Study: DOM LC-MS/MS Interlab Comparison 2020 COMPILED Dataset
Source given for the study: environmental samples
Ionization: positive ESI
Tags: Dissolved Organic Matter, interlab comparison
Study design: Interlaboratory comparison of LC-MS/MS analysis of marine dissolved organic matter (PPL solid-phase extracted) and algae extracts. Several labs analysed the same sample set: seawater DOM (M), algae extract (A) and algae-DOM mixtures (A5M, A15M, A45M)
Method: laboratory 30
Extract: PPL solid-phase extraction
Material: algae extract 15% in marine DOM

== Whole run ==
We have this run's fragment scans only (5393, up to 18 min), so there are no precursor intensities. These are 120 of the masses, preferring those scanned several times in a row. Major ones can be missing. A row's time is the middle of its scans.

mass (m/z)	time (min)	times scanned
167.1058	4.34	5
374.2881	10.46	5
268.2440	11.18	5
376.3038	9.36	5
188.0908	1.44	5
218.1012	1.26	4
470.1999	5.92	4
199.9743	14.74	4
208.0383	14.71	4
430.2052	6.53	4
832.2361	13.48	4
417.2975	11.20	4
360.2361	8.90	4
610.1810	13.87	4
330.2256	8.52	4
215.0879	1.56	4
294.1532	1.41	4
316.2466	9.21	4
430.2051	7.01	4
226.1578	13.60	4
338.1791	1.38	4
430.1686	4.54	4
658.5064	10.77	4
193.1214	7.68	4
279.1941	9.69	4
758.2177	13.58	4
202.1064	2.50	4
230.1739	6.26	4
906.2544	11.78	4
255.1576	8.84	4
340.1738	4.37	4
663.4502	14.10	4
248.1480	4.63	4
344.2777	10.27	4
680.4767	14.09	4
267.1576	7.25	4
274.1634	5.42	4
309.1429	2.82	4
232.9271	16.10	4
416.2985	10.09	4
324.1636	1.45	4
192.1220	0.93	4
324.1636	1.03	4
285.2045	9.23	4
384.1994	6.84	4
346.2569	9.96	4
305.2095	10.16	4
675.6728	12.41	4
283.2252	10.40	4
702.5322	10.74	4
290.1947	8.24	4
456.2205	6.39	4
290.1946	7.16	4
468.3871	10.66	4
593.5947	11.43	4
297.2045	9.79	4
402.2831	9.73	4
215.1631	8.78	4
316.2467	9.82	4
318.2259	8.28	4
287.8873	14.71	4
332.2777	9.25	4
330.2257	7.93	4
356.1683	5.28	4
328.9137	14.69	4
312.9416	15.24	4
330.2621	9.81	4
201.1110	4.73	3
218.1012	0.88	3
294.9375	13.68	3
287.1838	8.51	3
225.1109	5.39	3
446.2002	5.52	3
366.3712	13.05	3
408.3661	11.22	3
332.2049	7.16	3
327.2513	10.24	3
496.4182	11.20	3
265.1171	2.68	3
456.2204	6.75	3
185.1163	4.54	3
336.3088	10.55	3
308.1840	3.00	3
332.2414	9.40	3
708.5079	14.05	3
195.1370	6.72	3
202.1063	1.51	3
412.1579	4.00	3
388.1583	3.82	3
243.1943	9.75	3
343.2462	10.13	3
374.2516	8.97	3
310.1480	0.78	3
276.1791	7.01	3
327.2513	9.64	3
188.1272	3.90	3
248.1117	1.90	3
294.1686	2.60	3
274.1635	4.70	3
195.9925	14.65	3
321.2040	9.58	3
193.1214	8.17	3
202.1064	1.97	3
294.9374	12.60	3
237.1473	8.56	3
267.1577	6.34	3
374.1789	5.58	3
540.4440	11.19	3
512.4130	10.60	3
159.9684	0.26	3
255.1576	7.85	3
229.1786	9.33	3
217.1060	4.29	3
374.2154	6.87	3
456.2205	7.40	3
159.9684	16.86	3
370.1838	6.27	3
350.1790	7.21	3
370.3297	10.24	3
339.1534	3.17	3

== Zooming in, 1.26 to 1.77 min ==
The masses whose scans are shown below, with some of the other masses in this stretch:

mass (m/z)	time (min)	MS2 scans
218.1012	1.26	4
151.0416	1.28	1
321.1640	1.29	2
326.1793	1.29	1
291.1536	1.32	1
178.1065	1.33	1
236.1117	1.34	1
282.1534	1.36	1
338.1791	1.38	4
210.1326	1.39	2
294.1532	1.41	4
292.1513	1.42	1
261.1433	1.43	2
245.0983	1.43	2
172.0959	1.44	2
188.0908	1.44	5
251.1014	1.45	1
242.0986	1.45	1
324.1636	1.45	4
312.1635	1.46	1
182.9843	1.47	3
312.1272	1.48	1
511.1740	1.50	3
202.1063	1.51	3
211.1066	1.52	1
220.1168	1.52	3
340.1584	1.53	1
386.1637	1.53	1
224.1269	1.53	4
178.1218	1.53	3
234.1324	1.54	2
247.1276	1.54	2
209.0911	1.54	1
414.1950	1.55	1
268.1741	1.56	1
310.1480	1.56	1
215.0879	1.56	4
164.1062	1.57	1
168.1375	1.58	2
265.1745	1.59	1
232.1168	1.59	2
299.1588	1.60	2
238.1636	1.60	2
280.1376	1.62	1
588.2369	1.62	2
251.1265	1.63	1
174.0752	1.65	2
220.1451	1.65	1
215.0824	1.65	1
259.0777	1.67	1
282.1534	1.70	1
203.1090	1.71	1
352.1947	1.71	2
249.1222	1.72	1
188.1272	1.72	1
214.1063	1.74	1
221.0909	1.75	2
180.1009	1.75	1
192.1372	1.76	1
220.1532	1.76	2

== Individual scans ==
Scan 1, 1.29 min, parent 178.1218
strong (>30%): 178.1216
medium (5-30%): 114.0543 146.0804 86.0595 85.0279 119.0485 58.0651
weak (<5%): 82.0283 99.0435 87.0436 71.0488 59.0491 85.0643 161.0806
Mass differences fit C3H9N to 119.0485. Peaks explained: 119.0485 C8H7O+, 86.0595 C4H8NO+, 82.0283 C4H4NO+, 71.0488 C4H7O+, 59.0491 C3H7O+, 58.0651 C3H8N+. C11H16NO+; most likely C11H15NO as [M+H]+. No structure assigned.

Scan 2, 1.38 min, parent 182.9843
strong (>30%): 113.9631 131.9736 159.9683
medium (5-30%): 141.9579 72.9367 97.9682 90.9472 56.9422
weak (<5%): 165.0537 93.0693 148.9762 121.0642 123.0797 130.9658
Likely inorganic or metal-containing ion. Confidence 0.80.

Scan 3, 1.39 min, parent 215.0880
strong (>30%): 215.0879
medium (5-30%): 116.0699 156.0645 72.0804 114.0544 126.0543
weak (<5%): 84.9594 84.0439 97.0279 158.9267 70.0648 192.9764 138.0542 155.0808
Low-mass fragments fit 156.0645 C7H10NO3+, 155.0808 C7H11N2O2+, 138.0542 C7H8NO2+, 84.0439 C4H6NO+.

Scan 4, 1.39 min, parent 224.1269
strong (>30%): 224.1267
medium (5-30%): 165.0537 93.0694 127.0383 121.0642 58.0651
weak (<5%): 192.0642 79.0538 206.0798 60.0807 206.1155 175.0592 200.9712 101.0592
Fragments: 165.0537 C9H9O3+, 127.0383 C6H7O3+, 93.0694 C7H9+. The ion is C12H18NO3+. Confidence 0.99.

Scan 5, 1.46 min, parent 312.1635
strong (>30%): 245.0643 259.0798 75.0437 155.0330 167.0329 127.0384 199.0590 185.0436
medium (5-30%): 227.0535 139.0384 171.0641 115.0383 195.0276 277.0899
Ion formula probably C12H26NO8+. This ion alone may not settle the call. Confidence 0.87.

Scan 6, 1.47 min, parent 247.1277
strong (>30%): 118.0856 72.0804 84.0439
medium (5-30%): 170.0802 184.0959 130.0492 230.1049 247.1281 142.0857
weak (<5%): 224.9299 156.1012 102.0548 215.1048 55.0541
Mass differences fit C5H7NO3 to 118.0856. Tentatively gamma-glutamylvaline, CC(C)C(NC(=O)CCC(N)C(=O)O)C(=O)O (C10H18N2O5, [M+H]+). Confidence 0.70.
Structure candidates for C10H18N2O5 [M+H]+, most likely first: gamma-glutamylvaline, CC(C)C(NC(=O)CCC(N)C(=O)O)C(=O)O, p=70% | 2-amino-5-[[(1S)-1-carboxybutyl]amino]-5-oxopentanoic acid, CCCC(NC(=O)CCC(N)C(=O)O)C(=O)O, p=4% | something else, p=26%

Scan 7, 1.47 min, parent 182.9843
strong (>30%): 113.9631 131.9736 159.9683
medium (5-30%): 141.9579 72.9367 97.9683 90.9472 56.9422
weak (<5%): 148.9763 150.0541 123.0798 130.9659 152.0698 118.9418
Likely inorganic or metal-containing ion. Confidence 0.80.

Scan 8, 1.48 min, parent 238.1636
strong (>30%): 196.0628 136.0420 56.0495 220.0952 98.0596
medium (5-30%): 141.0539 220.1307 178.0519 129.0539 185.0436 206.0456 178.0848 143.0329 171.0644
Ion formula probably C10H24NO5+. This ion alone may not settle the call.

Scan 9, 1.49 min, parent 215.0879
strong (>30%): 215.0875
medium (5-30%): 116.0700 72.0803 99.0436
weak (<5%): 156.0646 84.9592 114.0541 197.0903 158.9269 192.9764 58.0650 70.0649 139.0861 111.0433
Low-mass fragments fit 156.0646 C7H10NO3+, 139.0861 C7H11N2O+, 72.0803 C4H10N+.

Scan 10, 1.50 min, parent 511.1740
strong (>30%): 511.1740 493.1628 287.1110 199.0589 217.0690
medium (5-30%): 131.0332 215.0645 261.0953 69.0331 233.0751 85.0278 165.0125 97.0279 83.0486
Mass differences fit H2O to 493.1628. Low-mass fragments fit 131.0332 C5H7O4+, 97.0279 C5H5O2+, 85.0278 C4H5O2+, 83.0486 C5H7O+, 69.0331 C4H5O+. Tentative formulas, best first: C19H31N2O14+, score 0.87.

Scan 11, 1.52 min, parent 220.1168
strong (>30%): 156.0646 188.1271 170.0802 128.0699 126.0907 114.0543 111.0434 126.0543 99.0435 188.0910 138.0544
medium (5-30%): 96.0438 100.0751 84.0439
Mass differences fit CH4O to 188.0910. Peaks explained: 170.0802 C8H12NO3+, 156.0646 C7H10NO3+. C9H18NO5+; most likely C9H17NO5 as [M+H]+. No structure assigned. Confidence 0.94. Class: Organooxygen compounds.

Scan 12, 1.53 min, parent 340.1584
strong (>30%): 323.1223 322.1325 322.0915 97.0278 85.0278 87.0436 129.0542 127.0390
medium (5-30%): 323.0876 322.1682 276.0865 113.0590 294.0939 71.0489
Ion formula probably C13H26NO9+. This ion alone may not settle the call. Confidence 0.72.

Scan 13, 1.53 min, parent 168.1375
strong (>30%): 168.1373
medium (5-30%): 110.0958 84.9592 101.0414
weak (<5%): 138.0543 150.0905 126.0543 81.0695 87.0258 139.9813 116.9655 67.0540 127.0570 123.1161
Mass differences fit CH3NO to 123.1161. C10H18NO+; most likely C10H17NO as [M+H]+. No structure assigned.

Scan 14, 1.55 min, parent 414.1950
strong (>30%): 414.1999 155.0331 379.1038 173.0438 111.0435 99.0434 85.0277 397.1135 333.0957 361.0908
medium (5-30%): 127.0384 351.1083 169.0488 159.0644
Low-mass fragments fit 173.0438 C7H9O5+, 155.0331 C7H7O4+, 111.0435 C6H7O2+, 99.0434 C5H7O2+, 85.0277 C4H5O2+.

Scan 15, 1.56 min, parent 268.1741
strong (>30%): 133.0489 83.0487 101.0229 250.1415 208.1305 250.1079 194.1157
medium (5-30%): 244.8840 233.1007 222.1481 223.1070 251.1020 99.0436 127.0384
Ion formula probably C11H26NO6+. This spectrum alone may not be enough to confirm it.

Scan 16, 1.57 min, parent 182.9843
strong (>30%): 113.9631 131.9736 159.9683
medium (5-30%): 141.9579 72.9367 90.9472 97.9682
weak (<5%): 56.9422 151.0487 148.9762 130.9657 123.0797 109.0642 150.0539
Likely inorganic or metal-containing ion. Confidence 0.80.

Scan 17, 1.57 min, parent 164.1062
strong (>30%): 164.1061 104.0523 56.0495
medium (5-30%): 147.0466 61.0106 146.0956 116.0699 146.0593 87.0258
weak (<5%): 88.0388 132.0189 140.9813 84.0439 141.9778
Mass differences fit H2O to 146.0956. C10H14NO+; most likely C10H13NO as [M+H]+. No structure assigned.

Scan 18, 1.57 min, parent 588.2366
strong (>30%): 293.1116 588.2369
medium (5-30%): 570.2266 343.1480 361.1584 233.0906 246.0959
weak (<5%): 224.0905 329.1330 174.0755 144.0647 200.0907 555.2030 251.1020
Mass differences fit H2O to 570.2266. Tentative formulas, best first: C25H38N3O13+, score 0.44.

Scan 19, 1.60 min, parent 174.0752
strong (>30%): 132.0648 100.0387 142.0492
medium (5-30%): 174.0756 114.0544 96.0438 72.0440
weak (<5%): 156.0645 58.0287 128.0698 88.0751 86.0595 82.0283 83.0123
Mass differences fit CH4O to 142.0492, C2H2O to 132.0648. C7H12NO4+; most likely C7H11NO4 as [M+H]+. No structure assigned. Confidence 0.89.

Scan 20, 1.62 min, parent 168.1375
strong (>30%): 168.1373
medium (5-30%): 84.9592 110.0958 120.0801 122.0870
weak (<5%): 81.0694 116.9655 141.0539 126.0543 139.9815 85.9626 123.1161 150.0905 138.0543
Mass differences fit CH3NO to 123.1161. The ion is C10H18NO+.

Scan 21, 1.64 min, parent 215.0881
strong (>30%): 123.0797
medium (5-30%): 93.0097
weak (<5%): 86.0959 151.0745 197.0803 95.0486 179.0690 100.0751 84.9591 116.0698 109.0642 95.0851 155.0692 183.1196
Tentative formulas, best first: C8H16NaO5+, score 0.14.

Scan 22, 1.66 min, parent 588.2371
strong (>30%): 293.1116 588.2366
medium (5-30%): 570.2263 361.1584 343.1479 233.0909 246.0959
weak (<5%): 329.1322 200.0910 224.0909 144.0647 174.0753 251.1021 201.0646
Mass differences fit H2O to 570.2263. Tentative formulas, best first: C26H42N3O8S2+, score 0.11.

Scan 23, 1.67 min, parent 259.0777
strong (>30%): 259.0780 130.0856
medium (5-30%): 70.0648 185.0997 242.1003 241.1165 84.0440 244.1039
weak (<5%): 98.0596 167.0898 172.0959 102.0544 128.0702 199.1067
Low-mass fragments fit 102.0544 C4H8NO2+.

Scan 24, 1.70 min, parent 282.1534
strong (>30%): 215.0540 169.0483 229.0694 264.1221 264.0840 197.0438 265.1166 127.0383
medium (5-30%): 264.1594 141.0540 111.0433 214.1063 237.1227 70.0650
Ion formula probably C11H24NO7+. This ion alone may not settle the call.

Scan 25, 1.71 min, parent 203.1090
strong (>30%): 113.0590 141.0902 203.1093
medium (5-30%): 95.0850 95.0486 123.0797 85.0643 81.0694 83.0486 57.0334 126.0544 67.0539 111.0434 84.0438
C10H19O2S+; most likely C10H19O2S as [M]+. No structure assigned. Confidence 0.85.

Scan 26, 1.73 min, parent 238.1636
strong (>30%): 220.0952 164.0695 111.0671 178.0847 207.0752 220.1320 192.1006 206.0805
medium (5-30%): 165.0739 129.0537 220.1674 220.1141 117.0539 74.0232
Ion formula probably C10H24NO5+. This ion alone may not settle the call.

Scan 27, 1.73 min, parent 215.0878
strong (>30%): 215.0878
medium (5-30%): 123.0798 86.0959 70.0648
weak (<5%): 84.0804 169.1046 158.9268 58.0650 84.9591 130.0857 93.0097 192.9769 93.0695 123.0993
Unknown.

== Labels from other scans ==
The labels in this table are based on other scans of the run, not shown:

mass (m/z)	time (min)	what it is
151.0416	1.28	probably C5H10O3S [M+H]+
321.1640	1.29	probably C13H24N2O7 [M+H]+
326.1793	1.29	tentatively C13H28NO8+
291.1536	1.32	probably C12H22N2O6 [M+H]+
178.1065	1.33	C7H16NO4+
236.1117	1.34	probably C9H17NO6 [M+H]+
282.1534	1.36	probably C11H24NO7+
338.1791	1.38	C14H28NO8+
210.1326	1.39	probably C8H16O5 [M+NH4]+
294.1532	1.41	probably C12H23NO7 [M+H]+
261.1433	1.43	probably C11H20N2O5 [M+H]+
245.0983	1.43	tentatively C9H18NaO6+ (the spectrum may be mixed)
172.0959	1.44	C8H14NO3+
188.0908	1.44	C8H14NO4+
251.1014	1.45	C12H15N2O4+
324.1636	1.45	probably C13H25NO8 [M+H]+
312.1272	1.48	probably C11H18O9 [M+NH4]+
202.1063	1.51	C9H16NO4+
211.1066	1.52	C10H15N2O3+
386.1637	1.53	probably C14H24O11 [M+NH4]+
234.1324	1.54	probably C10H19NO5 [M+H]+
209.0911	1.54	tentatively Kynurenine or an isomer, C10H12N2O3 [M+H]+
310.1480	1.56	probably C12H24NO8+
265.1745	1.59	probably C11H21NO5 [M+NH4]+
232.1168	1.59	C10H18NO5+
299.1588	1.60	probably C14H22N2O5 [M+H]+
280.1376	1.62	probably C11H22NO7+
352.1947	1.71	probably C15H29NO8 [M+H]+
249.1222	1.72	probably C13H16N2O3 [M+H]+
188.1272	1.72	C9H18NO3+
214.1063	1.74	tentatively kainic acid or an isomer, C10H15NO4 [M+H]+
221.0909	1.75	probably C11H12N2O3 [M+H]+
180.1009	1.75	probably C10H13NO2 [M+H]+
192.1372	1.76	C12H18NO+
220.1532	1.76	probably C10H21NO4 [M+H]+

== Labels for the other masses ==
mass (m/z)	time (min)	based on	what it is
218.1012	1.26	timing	probably [M+H-H2O]+ of the molecule that gives 236.1117 (C9H17NO6)
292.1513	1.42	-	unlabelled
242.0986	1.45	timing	probably [M+Na]+ of the molecule that gives 220.1168 (C9H17NO5)
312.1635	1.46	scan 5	tentatively C12H26NO8+
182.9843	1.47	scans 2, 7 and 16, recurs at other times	probably an inorganic or metal-containing ion (perhaps background, or a peak's tail)
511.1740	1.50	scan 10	unlabelled
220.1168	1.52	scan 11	probably C9H17NO5 [M+H]+
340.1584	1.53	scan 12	tentatively C13H26NO9+
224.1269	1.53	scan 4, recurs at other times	C12H18NO3+ (perhaps background, or a peak's tail)
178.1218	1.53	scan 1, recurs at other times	probably C11H15NO [M+H]+ (perhaps background, or a peak's tail)
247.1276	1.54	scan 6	tentatively gamma-glutamylvaline, C10H18N2O5 [M+H]+
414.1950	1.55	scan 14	unlabelled
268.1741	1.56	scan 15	tentatively C11H26NO6+
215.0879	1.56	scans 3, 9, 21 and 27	unlabelled
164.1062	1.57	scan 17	probably C10H13NO [M+H]+
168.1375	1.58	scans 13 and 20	probably C10H17NO [M+H]+
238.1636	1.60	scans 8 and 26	tentatively C10H24NO5+
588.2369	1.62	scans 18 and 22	unlabelled
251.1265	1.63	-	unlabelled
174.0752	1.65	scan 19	probably C7H11NO4 [M+H]+
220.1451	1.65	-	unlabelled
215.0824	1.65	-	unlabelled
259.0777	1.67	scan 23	unlabelled
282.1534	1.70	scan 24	tentatively C11H24NO7+
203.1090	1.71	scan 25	probably C10H19O2S [M]+

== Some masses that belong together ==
- At 1.34 min, 2 masses probably come from one molecule, C9H17NO6: 236.1117 [M+H]+ and 218.1012 [M+H-H2O]+.
- At 1.52 min, 2 masses probably come from one molecule, C9H17NO5: 220.1168 [M+H]+ and 242.0986 [M+Na]+.